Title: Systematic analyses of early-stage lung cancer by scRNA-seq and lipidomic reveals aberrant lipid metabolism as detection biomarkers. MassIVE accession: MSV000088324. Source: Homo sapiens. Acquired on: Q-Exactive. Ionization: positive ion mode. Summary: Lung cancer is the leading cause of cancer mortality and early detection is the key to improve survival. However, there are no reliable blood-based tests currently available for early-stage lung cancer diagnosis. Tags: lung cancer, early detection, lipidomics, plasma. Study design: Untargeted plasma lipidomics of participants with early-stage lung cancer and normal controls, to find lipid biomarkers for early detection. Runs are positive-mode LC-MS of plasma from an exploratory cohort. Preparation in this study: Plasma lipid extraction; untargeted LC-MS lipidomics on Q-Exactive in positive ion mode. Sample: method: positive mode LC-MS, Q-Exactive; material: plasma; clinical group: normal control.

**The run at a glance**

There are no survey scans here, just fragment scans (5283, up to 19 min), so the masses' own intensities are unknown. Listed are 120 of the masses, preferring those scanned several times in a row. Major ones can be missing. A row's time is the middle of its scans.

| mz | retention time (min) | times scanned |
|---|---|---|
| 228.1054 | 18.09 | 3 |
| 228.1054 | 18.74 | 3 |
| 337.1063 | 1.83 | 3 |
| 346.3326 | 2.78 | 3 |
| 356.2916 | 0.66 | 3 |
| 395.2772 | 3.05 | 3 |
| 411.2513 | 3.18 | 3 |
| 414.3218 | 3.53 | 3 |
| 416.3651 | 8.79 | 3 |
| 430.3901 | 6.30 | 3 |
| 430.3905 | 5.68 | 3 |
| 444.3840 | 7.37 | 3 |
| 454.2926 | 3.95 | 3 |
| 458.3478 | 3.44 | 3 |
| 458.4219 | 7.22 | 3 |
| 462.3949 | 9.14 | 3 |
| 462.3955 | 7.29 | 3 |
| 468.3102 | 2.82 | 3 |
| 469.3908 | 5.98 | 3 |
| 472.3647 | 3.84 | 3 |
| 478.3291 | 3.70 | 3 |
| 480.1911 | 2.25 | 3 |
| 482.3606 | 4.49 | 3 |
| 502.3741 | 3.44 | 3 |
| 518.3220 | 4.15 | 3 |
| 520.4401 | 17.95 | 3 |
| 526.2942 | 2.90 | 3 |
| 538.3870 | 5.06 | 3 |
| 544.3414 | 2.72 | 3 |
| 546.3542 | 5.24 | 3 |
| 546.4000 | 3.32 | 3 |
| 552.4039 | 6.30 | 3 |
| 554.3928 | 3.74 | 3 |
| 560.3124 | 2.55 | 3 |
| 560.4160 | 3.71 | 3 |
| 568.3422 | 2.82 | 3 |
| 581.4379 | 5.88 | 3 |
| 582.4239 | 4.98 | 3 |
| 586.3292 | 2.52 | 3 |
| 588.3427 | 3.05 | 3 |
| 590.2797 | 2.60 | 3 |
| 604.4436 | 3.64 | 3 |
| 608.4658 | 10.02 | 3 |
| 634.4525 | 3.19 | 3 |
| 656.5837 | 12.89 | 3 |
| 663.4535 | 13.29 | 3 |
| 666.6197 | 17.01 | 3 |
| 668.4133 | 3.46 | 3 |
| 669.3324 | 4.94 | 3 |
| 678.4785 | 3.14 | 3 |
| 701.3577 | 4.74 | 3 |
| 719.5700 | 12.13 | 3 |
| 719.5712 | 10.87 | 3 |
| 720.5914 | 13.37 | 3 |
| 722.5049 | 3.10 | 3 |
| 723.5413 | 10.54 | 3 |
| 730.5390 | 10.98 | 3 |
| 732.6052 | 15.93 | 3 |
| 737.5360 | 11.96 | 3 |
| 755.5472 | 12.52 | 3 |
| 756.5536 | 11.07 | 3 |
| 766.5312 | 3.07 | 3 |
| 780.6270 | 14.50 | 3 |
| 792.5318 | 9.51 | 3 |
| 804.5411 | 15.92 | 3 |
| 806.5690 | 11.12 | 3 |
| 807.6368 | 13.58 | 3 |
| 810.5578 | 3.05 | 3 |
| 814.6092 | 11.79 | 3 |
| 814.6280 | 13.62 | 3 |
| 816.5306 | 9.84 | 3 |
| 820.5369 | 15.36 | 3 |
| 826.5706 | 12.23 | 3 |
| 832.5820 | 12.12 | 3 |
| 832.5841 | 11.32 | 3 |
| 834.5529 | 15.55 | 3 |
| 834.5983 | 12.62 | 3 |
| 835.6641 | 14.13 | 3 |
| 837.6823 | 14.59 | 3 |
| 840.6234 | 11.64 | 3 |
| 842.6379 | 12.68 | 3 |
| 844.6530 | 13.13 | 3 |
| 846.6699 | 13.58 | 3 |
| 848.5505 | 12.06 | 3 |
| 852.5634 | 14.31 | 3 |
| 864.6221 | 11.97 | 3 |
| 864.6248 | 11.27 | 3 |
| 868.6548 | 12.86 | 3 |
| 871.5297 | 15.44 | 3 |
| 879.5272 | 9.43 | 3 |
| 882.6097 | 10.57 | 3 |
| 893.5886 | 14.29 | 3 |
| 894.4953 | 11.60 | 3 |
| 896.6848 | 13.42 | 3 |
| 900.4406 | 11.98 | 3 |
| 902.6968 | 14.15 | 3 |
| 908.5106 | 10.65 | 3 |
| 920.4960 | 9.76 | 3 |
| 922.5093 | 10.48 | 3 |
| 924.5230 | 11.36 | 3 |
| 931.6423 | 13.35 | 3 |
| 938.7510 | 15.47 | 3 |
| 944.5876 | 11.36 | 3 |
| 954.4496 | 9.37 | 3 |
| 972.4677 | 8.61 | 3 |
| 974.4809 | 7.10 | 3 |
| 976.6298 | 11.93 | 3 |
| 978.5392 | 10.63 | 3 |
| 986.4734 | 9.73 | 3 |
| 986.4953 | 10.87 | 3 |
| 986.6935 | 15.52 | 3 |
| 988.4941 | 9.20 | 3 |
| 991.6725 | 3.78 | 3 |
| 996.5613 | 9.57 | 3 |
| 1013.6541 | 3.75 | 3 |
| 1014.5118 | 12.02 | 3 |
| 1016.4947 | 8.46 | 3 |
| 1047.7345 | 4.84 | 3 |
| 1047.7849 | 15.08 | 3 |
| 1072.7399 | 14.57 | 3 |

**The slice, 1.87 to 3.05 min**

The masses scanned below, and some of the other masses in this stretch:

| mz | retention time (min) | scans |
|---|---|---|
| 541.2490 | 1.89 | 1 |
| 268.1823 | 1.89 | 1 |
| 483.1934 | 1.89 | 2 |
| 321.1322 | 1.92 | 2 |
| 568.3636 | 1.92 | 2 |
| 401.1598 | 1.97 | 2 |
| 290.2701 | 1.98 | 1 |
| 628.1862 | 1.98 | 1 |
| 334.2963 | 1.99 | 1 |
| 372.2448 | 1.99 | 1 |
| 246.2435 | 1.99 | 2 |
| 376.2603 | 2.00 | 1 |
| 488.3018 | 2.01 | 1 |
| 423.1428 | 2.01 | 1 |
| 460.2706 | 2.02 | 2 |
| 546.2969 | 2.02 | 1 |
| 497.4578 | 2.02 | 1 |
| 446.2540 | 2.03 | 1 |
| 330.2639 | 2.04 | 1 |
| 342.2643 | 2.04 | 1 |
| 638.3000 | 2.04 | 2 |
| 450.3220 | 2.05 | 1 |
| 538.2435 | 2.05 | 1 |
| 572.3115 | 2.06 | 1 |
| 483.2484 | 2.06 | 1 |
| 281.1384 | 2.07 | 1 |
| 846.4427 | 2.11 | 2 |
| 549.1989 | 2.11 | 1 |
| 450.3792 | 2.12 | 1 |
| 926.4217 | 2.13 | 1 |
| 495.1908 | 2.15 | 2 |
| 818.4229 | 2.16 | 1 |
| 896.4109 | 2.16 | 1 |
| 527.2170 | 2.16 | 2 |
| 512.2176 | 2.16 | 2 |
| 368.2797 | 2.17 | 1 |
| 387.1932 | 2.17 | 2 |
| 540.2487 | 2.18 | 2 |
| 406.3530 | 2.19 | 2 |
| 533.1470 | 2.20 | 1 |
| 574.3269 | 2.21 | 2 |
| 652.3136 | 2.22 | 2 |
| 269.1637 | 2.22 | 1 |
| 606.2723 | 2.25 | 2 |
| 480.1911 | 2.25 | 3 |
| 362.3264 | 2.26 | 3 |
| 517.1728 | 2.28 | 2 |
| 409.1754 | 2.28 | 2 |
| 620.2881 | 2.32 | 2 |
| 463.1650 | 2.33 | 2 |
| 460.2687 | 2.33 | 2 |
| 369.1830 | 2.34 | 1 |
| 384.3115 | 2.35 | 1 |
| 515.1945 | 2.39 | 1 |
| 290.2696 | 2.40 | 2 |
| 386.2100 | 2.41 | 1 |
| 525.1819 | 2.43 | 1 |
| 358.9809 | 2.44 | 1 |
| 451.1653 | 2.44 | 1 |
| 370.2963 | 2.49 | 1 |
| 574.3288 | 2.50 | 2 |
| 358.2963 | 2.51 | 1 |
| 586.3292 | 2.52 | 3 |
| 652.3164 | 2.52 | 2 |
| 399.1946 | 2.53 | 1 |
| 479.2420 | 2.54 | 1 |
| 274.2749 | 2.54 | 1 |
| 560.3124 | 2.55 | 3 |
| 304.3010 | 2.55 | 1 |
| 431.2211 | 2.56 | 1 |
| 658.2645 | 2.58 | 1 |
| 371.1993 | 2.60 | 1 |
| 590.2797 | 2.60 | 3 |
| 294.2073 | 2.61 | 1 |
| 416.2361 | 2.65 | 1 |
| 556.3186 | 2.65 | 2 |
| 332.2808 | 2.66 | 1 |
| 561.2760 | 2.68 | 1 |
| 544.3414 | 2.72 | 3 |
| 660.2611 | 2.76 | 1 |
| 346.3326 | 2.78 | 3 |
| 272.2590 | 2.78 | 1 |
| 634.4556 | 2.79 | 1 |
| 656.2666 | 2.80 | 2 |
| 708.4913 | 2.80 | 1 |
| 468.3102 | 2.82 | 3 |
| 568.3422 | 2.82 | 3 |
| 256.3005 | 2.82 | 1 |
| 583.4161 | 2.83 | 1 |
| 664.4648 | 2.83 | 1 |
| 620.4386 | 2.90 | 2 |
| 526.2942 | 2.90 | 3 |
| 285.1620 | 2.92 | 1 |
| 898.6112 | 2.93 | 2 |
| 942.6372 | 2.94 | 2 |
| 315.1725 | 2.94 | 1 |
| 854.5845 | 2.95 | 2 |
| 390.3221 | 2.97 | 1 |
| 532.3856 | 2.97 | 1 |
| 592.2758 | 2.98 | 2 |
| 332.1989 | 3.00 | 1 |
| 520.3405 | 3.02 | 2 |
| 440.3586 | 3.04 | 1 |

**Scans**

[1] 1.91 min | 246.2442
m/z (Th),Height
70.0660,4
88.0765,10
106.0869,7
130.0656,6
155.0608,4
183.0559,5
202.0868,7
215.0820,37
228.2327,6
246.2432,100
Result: Ion formula C14H32NO2+; adduct and structure open. This scan alone may not settle the call.

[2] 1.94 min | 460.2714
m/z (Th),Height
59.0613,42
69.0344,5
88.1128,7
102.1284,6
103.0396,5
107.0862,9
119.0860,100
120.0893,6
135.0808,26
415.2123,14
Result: By mass alone: 107.0862 C8H11+, 103.0396 C4H7O3+, 102.1284 C6H16N+, 88.1128 C5H14N+, 59.0613 C2H7N2+. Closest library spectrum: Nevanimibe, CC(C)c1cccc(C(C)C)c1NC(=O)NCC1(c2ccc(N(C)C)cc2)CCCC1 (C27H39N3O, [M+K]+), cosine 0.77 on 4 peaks; too weak to name it.

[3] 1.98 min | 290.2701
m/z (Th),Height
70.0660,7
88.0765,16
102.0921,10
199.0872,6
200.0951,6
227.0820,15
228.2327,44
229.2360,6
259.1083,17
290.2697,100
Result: Likely 2-[decyl-[2-(2-hydroxyethoxy)ethyl]amino]ethanol, CCCCCCCCCCN(CCO)CCOCCO or a close isomer (C16H35NO3, [M+H]+).
Fragment ions: 70.0660 C4H8N+ | 88.0765 C4H10NO+ | 102.0921 C5H12NO+ | 228.2327 C14H30NO+ | 290.2697 precursor

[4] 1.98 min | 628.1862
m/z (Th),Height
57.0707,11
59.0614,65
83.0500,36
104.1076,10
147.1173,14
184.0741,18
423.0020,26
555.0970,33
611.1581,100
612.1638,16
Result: By mass alone: 104.1076 C5H14NO+, 59.0614 C2H7N2+, 57.0707 C4H9+.

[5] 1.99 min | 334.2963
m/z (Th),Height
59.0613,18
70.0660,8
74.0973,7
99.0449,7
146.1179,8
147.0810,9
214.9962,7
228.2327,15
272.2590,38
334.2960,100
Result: Ion formula probably C18H40NO4+.
Ranked candidates: 0.12 CCCCCCCCCC[N+](CCO)(CCO)CCOCCO as [M]+ (in silico) | 0.07 2-[2-[decyl-[2-(2-hydroxyethoxy)ethyl]amino]ethoxy]ethanol, CCCCCCCCCCN(CCOCCO)CCOCCO as [M+H]+ | 0.81 not listed
Fragment ions: 70.0660 C4H8N+ | 74.0973 C4H12N+ | 99.0449 C5H7O2+ | 146.1179 C7H16NO2+ | 228.2327 C14H30NO+ | 272.2590 C16H34NO2+ | 334.2960 precursor

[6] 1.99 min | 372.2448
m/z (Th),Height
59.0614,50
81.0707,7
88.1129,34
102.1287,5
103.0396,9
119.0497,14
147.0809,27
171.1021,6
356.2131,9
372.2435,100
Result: By mass alone: 103.0396 C4H7O3+, 102.1287 C6H16N+, 88.1129 C5H14N+, 81.0707 C6H9+, 59.0614 C2H7N2+.

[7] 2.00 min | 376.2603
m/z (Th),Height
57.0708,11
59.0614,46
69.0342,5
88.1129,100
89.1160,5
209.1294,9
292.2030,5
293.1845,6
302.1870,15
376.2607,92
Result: Ion C21H34N3O3+, likely [M+H]+ of C21H33N3O3; structure open. This scan alone may not settle the call.
Ranked candidates for C21H33N3O3 [M+H]+: 0.29 CC(C)(C)C(=O)Nc1cc(NC(=O)C(C)(C)C)cc(NC(=O)C(C)(C)C)c1 | 0.06 CC(C)(C)C(=O)c1c(N)c(C(=O)C(C)(C)C)c(N)c(C(=O)C(C)(C)C)c1N | 0.04 CC(C)(C)C(=O)Nc1cccc(NC(=O)C(C)(C)C)c1NC(=O)C(C)(C)C | 0.03 CC(C)CC(=O)Nc1cc(NC(=O)C(C)(C)C)cc(NC(=O)C(C)(C)C)c1 | 0.58 not listed
Fragment ions: 57.0708 C4H9+ | 59.0614 C2H7N2+ | 69.0342 C4H5O+ | 88.1129 C5H14N+ | 209.1294 C11H17N2O2+ | 292.2030 C16H26N3O2+ | 302.1870 C17H24N3O2+ | 376.2607 precursor

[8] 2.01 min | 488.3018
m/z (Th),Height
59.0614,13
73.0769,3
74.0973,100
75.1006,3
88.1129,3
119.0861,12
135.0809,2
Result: [M+Na]+ of C26H43NO6; best candidate, uncertain: glycocholic acid, CC(CCC(=O)NCC(=O)O)C1CCC2C3C(O)CC4CC(O)CCC4(C)C3CC(O)C12C. Another ion of the same compound would help confirm this.
Fragment ions: 74.0973 C4H12N+ | 119.0861 C9H11+

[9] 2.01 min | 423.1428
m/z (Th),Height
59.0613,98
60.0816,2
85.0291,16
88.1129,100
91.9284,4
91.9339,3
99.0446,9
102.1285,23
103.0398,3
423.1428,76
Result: Ion formula C22H24NaO7+; adduct and structure open. Another ion of the same compound would help confirm this. Some main peaks are unassigned, so the spectrum may be mixed.

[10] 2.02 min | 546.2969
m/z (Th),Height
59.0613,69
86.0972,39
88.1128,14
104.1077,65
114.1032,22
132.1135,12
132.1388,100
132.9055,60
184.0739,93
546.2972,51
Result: By mass alone: 132.1388 C7H18NO+, 132.1135 C5H14N3O+, 104.1077 C5H14NO+, 88.1128 C5H14N+, 86.0972 C5H12N+, 59.0613 C2H7N2+. Possible markers: 104.1077 (choline). Ranked ion formulas (unconfirmed): C32H40N3O5+, score 0.15.

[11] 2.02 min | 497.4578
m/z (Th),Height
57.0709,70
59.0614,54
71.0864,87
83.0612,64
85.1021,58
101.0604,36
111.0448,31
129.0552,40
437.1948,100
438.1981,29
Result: Ion formula probably C31H61O4+. Likely class: Fatty Acyls.
Fragment ions: 57.0709 C4H9+ | 71.0864 C5H11+ | 85.1021 C6H13+ | 101.0604 C5H9O2+ | 111.0448 C6H7O2+ | 129.0552 C6H9O3+

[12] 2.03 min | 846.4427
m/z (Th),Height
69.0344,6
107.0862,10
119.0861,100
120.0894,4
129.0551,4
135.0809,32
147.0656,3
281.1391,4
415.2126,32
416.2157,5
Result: By mass alone: 119.0861 C9H11+, 107.0862 C8H11+.

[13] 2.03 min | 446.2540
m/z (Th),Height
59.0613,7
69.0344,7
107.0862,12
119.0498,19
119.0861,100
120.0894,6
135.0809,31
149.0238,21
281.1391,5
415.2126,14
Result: Ion C25H36NO6+, likely [M+NH4]+ of C25H32O6; structure open. This scan alone may not settle the call.
Ranked candidates for C25H32O6 [M+NH4]+: 0.12 Cc1ccc(C2OC(C(O)CO)C3OC(c4ccc(C)c(C)c4)OC(C)C3O2)cc1C | 0.08 Cc1ccc(C2OC3COC(c4ccc(C(C)C)cc4)OC3C(C(O)CO)O2)cc1C | 0.05 Cc1ccc(C2OCC3OC(c4ccc(C(C)C)cc4)OC(C(O)CO)C3O2)cc1C | 0.75 not listed
Fragment ions: 69.0344 C4H5O+ | 107.0862 C8H11+ | 119.0498 C8H7O+ | 119.0861 C9H11+ | 135.0809 C9H11O+ | 149.0238 C8H5O3+ | 281.1391 C15H21O5+ | 415.2126 C24H31O6+

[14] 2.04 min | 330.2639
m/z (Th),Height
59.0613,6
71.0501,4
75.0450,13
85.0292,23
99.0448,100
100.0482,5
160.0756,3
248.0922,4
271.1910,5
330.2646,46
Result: Ion formula C18H36NO4+; adduct and structure open. Likely class: Fatty Acyls.
Fragment ions: 71.0501 C4H7O+ | 75.0450 C3H7O2+ | 85.0292 C4H5O2+ | 99.0448 C5H7O2+ | 271.1910 C15H27O4+ | 330.2646 precursor

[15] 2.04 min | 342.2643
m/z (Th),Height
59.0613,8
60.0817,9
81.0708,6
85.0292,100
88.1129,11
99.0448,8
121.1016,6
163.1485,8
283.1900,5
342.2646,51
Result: Fragments are those of a acylcarnitine. Mass fits CAR 12:1, C19H35NO4, as [M+H]+. Double-bond position and branching are not determined.
Fragment ions: 60.0817 C3H10N+ | 81.0708 C6H9+ | 85.0292 C4H5O2+ | 88.1129 C5H14N+ | 99.0448 C5H7O2+ | 121.1016 C9H13+ | 163.1485 C12H19+ | 283.1900 C16H27O4+ | 342.2646 precursor

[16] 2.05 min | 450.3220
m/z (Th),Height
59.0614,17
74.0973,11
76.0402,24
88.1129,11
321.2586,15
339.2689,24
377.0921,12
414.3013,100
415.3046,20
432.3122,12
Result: Glycoursodeoxycholic acid, CC(CCC(=O)NCC(=O)O)C1CCC2C3C(O)CC4CC(O)CCC4(C)C3CCC12C or a close isomer (C26H43NO5, [M+H]+). Likely class: Steroids and steroid derivatives. This scan alone may not settle the call.
Ranked candidates for C26H43NO5 [M+H]+: 0.28 Glycoursodeoxycholic acid, CC(CCC(=O)NCC(=O)O)C1CCC2C3C(O)CC4CC(O)CCC4(C)C3CCC12C | 0.72 not listed
Fragment ions: 74.0973 C4H12N+ | 76.0402 C2H6NO2+ | 88.1129 C5H14N+ | 321.2586 C24H33+ | 339.2689 C24H35O+ | 414.3013 C26H40NO3+ | 432.3122 C26H42NO4+

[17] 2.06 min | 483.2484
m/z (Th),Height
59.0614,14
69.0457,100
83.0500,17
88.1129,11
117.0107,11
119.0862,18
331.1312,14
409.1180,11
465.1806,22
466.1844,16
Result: By mass alone: 119.0862 C9H11+, 88.1129 C5H14N+, 69.0457 C3H5N2+, 59.0614 C2H7N2+.

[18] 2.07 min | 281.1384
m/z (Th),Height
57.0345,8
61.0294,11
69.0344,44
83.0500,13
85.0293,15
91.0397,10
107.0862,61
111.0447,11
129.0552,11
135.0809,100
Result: Ion formula C15H21O5+; adduct and structure open.
Ranked candidates for C15H22O6 [M+H-H2O]+: 0.27 Cc1ccc(C2OC(CO)C(O)C(C(O)CO)O2)cc1C | 0.09 Cc1ccc(C2OCC(O)C(C(O)C(O)CO)O2)cc1C | 0.07 Cc1ccc(C2OCC(O)C(C(O)C(O)CO)O2)c(C)c1 | 0.57 not listed
Fragment ions: 57.0345 C3H5O+ | 61.0294 C2H5O2+ | 69.0344 C4H5O+ | 83.0500 C5H7O+ | 85.0293 C4H5O2+ | 91.0397 C3H7O3+ | 107.0862 C8H11+ | 111.0447 C6H7O2+ | 129.0552 C6H9O3+ | 135.0809 C9H11O+

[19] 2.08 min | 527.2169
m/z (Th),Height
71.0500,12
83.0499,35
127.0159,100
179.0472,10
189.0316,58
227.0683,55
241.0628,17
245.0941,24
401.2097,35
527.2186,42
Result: Ion C22H41O10P2+, likely [M+H]+ of C22H40O10P2; structure open.
Ranked candidates for C22H40O10P2 [M+H]+: 0.13 COP(=O)(OC)OCC(CO)(CO)COP(=O)(OC)Oc1ccc(C(C)(C)C)cc1C(C)(C)C (in silico) | 0.04 COP(=O)(OC)OCC(CO)(CO)COP(=O)(OC)Oc1c(C(C)(C)C)cccc1C(C)(C)C (in silico) | 0.83 not listed
Fragment ions: 71.0500 C4H7O+ | 83.0499 C5H7O+ | 127.0159 C2H8O4P+ | 179.0472 C6H12O4P+ | 189.0316 C7H10O4P+ | 227.0683 C7H16O6P+ | 241.0628 C11H14O4P+ | 245.0941 C11H18O4P+ | 401.2097 C20H34O6P+ | 527.2186 precursor

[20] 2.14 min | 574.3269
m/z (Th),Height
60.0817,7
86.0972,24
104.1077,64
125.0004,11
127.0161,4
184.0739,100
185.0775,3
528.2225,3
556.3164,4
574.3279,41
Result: Ion formula C26H54ClNO8P+; adduct and structure open. Likely class: Glycerophospholipids.
Ranked candidates for C26H54ClNO8P [M]+: 0.14 CCCCCCCCC(O)C(Cl)CCCCCCCC(=O)OC(CO)CO[P+]([O-])(O)OCC[N+](C)(C)C | 0.86 not listed
Fragment ions: 60.0817 C3H10N+ | 86.0972 C5H12N+ | 104.1077 C5H14NO+ | 574.3279 precursor

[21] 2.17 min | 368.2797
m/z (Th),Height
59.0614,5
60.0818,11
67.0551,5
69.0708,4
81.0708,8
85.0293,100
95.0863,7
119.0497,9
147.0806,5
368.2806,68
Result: [M+H]+ of CAR 14:2, C21H37NO4 (rule-based lipid annotation).
Fragment ions: 60.0818 C3H10N+ | 67.0551 C5H7+ | 69.0708 C5H9+ | 81.0708 C6H9+ | 85.0293 C4H5O2+ | 95.0863 C7H11+ | 119.0497 C8H7O+ | 147.0806 C10H11O+ | 368.2806 precursor

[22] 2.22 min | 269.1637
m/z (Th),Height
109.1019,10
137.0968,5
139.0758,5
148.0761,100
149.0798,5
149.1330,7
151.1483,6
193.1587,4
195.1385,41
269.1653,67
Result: [M+H]+ of C17H20N2O; best candidate, uncertain: Michler`s ketone, CN(C)c1ccc(C(=O)c2ccc(N(C)C)cc2)cc1. Likely class: Benzene and substituted derivatives.
Ranked candidates for C17H20N2O [M+H]+: 0.56 Michler`s ketone, CN(C)c1ccc(C(=O)c2ccc(N(C)C)cc2)cc1 | 0.44 not listed
Fragment ions: 109.1019 C8H13+ | 137.0968 C9H13O+ | 148.0761 C9H10NO+ | 149.1330 C11H17+ | 269.1653 precursor

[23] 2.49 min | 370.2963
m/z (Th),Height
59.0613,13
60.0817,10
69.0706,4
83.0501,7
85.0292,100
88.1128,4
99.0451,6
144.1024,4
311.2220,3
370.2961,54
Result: [M+H]+ of CAR 14:1, C21H39NO4 (rule-based lipid annotation). The chain is known only by its carbons and double bonds.
Fragment ions: 60.0817 C3H10N+ | 83.0501 C5H7O+ | 85.0292 C4H5O2+ | 88.1128 C5H14N+ | 99.0451 C5H7O2+ | 144.1024 C7H14NO2+ | 370.2961 precursor

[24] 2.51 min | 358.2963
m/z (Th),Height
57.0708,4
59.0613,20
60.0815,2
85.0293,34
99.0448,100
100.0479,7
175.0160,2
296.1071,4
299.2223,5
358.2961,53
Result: Ion formula C20H40NO4+; adduct and structure open. Likely class: Fatty Acyls.
Fragment ions: 85.0293 C4H5O2+ | 99.0448 C5H7O2+ | 299.2223 C17H31O4+ | 358.2961 precursor

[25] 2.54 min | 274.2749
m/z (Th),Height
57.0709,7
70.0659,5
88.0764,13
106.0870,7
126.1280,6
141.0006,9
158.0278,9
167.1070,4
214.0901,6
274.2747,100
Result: Ion formula C16H36NO2+; adduct and structure open. Likely class: Fatty Acyls.
Fragment ions: 57.0709 C4H9+ | 274.2747 precursor

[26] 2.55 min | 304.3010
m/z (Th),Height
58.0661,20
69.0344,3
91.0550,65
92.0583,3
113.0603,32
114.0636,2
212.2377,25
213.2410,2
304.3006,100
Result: Benzododecinium, CCCCCCCCCCCC[N+](C)(C)Cc1ccccc1 or a close isomer (C21H38N, [M]+). Likely class: Benzene and substituted derivatives.
Fragment ions: 58.0661 C3H8N+ | 91.0550 C7H7+ | 212.2377 C14H30N+ | 304.3006 precursor

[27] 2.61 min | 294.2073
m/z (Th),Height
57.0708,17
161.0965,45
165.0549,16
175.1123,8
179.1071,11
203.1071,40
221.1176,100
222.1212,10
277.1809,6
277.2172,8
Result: Ion formula C17H28NO3+; adduct and structure open. Likely class: Benzene and substituted derivatives.
Fragment ions: 57.0708 C4H9+ | 161.0965 C11H13O+ | 165.0549 C9H9O3+ | 175.1123 C12H15O+ | 179.1071 C11H15O2+ | 221.1176 C13H17O3+ | 277.1809 C17H25O3+

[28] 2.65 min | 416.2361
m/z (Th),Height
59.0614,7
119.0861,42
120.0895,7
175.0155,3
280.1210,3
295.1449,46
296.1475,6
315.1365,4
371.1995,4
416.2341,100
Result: By mass alone: 119.0861 C9H11+, 59.0614 C2H7N2+.

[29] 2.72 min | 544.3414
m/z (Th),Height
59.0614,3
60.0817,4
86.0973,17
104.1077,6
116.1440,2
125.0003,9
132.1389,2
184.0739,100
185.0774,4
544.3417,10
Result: lysophosphatidylcholine; LPC 20:4; C28H50NO7P; [M+H]+.
Fragment ions: 86.0973 C5H12N+ | 104.1077 C5H14NO+ | 125.0003 C2H6O4P+ | 544.3417 precursor

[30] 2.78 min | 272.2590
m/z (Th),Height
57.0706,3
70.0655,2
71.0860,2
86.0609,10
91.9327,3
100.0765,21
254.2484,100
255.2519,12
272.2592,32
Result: Ion C16H34NO2+, likely [M+H]+ of C16H33NO2; structure open.
Ranked candidates for C16H33NO2 [M+H]+: 0.11 CCCCCCCCCCCCN1CCOC(O)C1 (in silico) | 0.89 not listed
Fragment ions: 86.0609 C4H8NO+ | 100.0765 C5H10NO+ | 254.2484 C16H32NO+ | 272.2592 precursor

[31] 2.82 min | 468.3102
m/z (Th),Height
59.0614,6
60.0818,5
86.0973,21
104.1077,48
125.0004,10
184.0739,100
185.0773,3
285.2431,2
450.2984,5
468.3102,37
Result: Lipid: LPC 14:0 (C22H46NO7P, [M+H]+).
Fragment ions: 60.0818 C3H10N+ | 86.0973 C5H12N+ | 104.1077 C5H14NO+ | 125.0004 C2H6O4P+ | 450.2984 C22H45NO6P+ | 468.3102 precursor

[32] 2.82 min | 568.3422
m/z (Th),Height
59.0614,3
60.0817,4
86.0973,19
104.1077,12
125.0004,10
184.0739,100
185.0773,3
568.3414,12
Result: Fragments are those of a lysophosphatidylcholine. Mass fits LPC 22:6, C30H50NO7P, as [M+H]+.
Fragment ions: 60.0817 C3H10N+ | 86.0973 C5H12N+ | 104.1077 C5H14NO+ | 125.0004 C2H6O4P+ | 568.3414 precursor

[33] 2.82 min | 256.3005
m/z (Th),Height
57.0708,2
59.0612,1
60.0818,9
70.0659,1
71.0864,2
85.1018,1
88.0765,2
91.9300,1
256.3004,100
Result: Ion formula C17H38N+; adduct and structure open. Likely class: Organonitrogen compounds.
Fragment ions: 57.0708 C4H9+ | 60.0818 C3H10N+ | 71.0864 C5H11+ | 85.1018 C6H13+ | 256.3004 precursor

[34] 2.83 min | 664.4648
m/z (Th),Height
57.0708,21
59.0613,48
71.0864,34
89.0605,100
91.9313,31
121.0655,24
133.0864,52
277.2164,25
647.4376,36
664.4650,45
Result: Ion C34H66NO11+, likely [M+NH4]+ of C34H62O11; structure open.
Ranked candidates for C34H62O11 [M+NH4]+: 0.47 Oxtoxynol-10, CC(C)(C)CC(C)(C)c1ccc(OCCOCCOCCOCCOCCOCCOCCOCCOCCOCCO)cc1 | 0.12 CCCCCCCCc1ccc(OCCOCCOCCOCCOCCOCCOCCOCCOCCOCCO)cc1 | 0.04 CCCCCC(C)(C)c1ccc(OCCOCCOCCOCCOCCOCCOCCOCCOCCOCCO)cc1 | 0.37 not listed
Fragment ions: 57.0708 C4H9+ | 71.0864 C5H11+ | 89.0605 C4H9O2+ | 121.0655 C8H9O+ | 133.0864 C6H13O3+ | 277.2164 C18H29O2+ | 647.4376 C34H63O11+ | 664.4650 precursor

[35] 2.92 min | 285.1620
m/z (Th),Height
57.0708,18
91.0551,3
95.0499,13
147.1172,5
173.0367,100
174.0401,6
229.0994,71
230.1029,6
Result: Ion C15H26O3P+, likely [M+H]+ of C15H25O3P; structure open. Likely class: Benzene and substituted derivatives.
Ranked candidates for C15H25O3P [M+H]+: 0.32 (2,4-ditert-butylphenoxy)-methylphosphinic acid, CC(C)(C)c1ccc(OP(C)(=O)O)c(C(C)(C)C)c1 | 0.18 (2,4-ditert-butylphenyl) methyl hydrogen phosphite, COP(O)Oc1ccc(C(C)(C)C)cc1C(C)(C)C | 0.50 not listed
Fragment ions: 57.0708 C4H9+ | 147.1172 C11H15+ | 173.0367 C7H10O3P+ | 229.0994 C11H18O3P+

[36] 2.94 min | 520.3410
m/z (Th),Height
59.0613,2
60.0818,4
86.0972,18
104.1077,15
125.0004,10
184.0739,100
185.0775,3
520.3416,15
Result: [M+H]+ of LPC 18:2, C26H50NO7P (rule-based lipid annotation).
Fragment ions: 60.0818 C3H10N+ | 86.0972 C5H12N+ | 104.1077 C5H14NO+ | 125.0004 C2H6O4P+ | 520.3416 precursor

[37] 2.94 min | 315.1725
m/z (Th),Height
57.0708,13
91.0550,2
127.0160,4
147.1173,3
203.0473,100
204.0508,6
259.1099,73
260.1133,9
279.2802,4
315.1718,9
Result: Ion C16H28O4P+, likely [M+H]+ of C16H27O4P; structure open. Likely class: Organic phosphoric acids and derivatives.
Ranked candidates for C16H27O4P [M+H]+: 0.19 COP(=O)(OC)Oc1ccc(C(C)(C)C)cc1C(C)(C)C (in silico) | 0.81 not listed
Fragment ions: 57.0708 C4H9+ | 127.0160 C2H8O4P+ | 203.0473 C8H12O4P+ | 259.1099 C12H20O4P+ | 315.1718 precursor

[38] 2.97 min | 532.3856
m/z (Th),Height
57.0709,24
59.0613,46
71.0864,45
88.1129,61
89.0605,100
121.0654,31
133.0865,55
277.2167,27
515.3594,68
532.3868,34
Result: Ion formula C28H54NO8+; adduct and structure open. Likely class: Benzene and substituted derivatives.
Fragment ions: 57.0709 C4H9+ | 71.0864 C5H11+ | 121.0654 C8H9O+ | 277.2167 C18H29O2+ | 515.3594 C28H51O8+ | 532.3868 precursor

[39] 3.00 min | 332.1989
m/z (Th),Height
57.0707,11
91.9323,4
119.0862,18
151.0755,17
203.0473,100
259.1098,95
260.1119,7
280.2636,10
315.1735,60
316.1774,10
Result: Comes out with scan 37, and together they fit one molecule, C16H27O4P, as [M+H]+ there and [M+NH4]+ here. That would make the ion C16H31NO4P+.
Ranked candidates for C16H27O4P [M+NH4]+: 0.06 COP(=O)(OC)Oc1ccc(C(C)(C)C)cc1C(C)(C)C (in silico) | 0.05 COP(=O)(OC)Oc1cc(C(C)(C)C)cc(C(C)(C)C)c1 (in silico) | 0.03 COP(=O)(OC)c1cc(C(C)(C)C)c(O)c(C(C)(C)C)c1 (in silico) | 0.86 not listed
Fragment ions: 57.0707 C4H9+ | 119.0862 C9H11+ | 203.0473 C8H12O4P+ | 259.1098 C12H20O4P+ | 315.1735 C16H28O4P+

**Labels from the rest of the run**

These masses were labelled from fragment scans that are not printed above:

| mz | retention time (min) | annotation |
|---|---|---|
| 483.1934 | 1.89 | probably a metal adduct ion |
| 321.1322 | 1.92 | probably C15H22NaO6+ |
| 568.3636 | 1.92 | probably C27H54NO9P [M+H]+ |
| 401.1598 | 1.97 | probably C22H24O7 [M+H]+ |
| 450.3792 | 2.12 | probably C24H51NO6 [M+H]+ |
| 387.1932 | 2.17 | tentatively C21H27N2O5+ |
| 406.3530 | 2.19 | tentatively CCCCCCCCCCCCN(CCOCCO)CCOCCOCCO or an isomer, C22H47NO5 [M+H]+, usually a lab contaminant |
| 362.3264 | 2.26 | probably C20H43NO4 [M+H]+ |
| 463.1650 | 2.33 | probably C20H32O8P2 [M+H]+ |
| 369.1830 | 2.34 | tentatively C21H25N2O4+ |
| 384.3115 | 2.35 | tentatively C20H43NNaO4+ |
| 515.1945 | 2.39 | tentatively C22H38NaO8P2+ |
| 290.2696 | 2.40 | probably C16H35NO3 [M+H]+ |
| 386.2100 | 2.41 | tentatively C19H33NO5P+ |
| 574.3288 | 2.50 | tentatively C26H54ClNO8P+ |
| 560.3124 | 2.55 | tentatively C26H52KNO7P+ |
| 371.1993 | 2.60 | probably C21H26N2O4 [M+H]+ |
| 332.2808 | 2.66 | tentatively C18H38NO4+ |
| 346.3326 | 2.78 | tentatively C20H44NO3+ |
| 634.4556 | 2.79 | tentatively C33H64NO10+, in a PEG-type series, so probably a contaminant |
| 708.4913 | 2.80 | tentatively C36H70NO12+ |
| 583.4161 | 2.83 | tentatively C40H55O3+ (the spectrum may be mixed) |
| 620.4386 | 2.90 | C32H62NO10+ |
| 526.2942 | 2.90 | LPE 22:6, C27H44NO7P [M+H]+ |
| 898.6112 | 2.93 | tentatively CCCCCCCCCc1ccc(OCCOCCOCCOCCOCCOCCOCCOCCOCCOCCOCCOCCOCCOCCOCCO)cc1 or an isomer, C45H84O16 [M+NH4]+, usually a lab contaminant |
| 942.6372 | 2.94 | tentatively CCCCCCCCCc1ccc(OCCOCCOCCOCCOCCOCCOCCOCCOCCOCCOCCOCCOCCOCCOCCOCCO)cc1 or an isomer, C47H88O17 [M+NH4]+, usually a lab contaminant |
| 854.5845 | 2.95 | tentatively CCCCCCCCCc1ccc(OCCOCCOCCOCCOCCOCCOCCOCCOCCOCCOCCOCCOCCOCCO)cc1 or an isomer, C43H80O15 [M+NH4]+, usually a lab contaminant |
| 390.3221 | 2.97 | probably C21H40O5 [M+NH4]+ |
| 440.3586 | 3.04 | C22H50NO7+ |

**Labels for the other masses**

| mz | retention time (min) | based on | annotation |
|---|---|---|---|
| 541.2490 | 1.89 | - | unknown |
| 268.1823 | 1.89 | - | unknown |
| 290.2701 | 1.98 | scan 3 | likely 2-[decyl-[2-(2-hydroxyethoxy)ethyl]amino]ethanol or an isomer, C16H35NO3 [M+H]+, usually a lab contaminant |
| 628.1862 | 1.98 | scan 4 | unknown |
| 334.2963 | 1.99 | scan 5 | tentatively C18H40NO4+ |
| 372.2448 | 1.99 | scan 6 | unknown |
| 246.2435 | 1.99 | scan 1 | probably C14H32NO2+ |
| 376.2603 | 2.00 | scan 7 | probably C21H33N3O3 [M+H]+ |
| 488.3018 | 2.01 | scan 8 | tentatively glycocholic acid, C26H43NO6 [M+Na]+ |
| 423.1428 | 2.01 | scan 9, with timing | probably [M+Na]+ of the molecule that gives 401.1598 (C22H24O7) |
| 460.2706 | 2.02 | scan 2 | unknown |
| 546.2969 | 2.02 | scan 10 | unknown |
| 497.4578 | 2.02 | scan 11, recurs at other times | tentatively C31H61O4+ (perhaps background, or a peak's tail) |
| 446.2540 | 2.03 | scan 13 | probably C25H32O6 [M+NH4]+ |
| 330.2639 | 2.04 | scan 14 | C18H36NO4+ |
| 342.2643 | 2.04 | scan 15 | CAR 12:1, C19H35NO4 [M+H]+ |
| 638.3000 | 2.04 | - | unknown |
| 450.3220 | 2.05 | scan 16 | likely Glycoursodeoxycholic acid or an isomer, C26H43NO5 [M+H]+ |
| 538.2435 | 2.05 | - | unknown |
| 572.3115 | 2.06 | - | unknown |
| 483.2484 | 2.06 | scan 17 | unknown |
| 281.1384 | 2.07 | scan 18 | C15H21O5+ |
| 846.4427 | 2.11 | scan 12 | unknown |
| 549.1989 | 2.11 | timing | probably [M+Na]+ of the molecule that gives 527.2170 (C22H40O10P2) |
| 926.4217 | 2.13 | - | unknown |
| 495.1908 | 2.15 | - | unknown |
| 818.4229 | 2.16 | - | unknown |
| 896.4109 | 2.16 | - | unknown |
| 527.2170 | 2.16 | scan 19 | probably C22H40O10P2 [M+H]+ |
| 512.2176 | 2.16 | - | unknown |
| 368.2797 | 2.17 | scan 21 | CAR 14:2, C21H37NO4 [M+H]+ |
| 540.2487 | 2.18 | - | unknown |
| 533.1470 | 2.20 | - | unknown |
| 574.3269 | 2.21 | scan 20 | C26H54ClNO8P+ |
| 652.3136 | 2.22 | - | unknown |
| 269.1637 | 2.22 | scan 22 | tentatively Michler`s ketone, C17H20N2O [M+H]+, usually a lab contaminant |
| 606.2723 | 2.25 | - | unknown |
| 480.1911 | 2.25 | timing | probably [M+NH4]+ of the molecule that gives 463.1650 (C20H32O8P2) |
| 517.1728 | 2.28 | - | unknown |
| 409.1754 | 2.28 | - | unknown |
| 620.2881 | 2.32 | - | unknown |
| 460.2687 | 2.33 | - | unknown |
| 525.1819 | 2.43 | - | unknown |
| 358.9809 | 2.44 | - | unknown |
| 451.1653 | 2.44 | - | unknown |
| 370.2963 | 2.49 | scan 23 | CAR 14:1, C21H39NO4 [M+H]+ |
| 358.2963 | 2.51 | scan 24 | C20H40NO4+ |
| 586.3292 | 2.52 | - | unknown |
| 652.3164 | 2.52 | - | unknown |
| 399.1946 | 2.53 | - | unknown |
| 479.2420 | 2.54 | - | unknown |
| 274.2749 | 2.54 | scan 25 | C16H36NO2+ |
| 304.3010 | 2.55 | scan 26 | Benzododecinium or an isomer, C21H38N [M]+, usually a lab contaminant |
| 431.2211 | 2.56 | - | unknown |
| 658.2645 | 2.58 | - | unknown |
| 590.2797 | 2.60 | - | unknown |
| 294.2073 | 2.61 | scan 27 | C17H28NO3+ |
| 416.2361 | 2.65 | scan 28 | unknown |
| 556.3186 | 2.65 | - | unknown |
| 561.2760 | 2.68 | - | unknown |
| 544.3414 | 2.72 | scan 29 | LPC 20:4, C28H50NO7P [M+H]+ |
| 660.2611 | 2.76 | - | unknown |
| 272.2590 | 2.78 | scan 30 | probably C16H33NO2 [M+H]+ |
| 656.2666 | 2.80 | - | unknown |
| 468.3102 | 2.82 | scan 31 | LPC 14:0, C22H46NO7P [M+H]+ |
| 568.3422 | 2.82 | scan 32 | LPC 22:6, C30H50NO7P [M+H]+ |
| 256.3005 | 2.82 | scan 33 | C17H38N+ |
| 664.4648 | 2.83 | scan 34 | probably C34H62O11 [M+NH4]+ |
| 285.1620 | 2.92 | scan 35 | probably C15H25O3P [M+H]+ |
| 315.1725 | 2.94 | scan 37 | probably C16H27O4P [M+H]+ |
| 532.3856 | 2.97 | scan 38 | C28H54NO8+ |
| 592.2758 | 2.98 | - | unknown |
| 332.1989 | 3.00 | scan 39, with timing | probably [M+NH4]+ of the molecule that gives 315.1725 (C16H27O4P) |
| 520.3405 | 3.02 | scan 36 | LPC 18:2, C26H50NO7P [M+H]+ |

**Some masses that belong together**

- At 1.97 min, 2 masses probably come from one molecule, C22H24O7: 401.1598 [M+H]+ and 423.1428 [M+Na]+.
- At 2.16 min, 2 masses probably come from one molecule, C22H40O10P2: 527.2170 [M+H]+ and 549.1989 [M+Na]+.
- At 2.33 min, 2 masses probably come from one molecule, C20H32O8P2: 463.1650 [M+H]+ and 480.1911 [M+NH4]+.
- At 2.94 min, 2 masses probably come from one molecule, C16H27O4P: 315.1725 [M+H]+ and 332.1989 [M+NH4]+.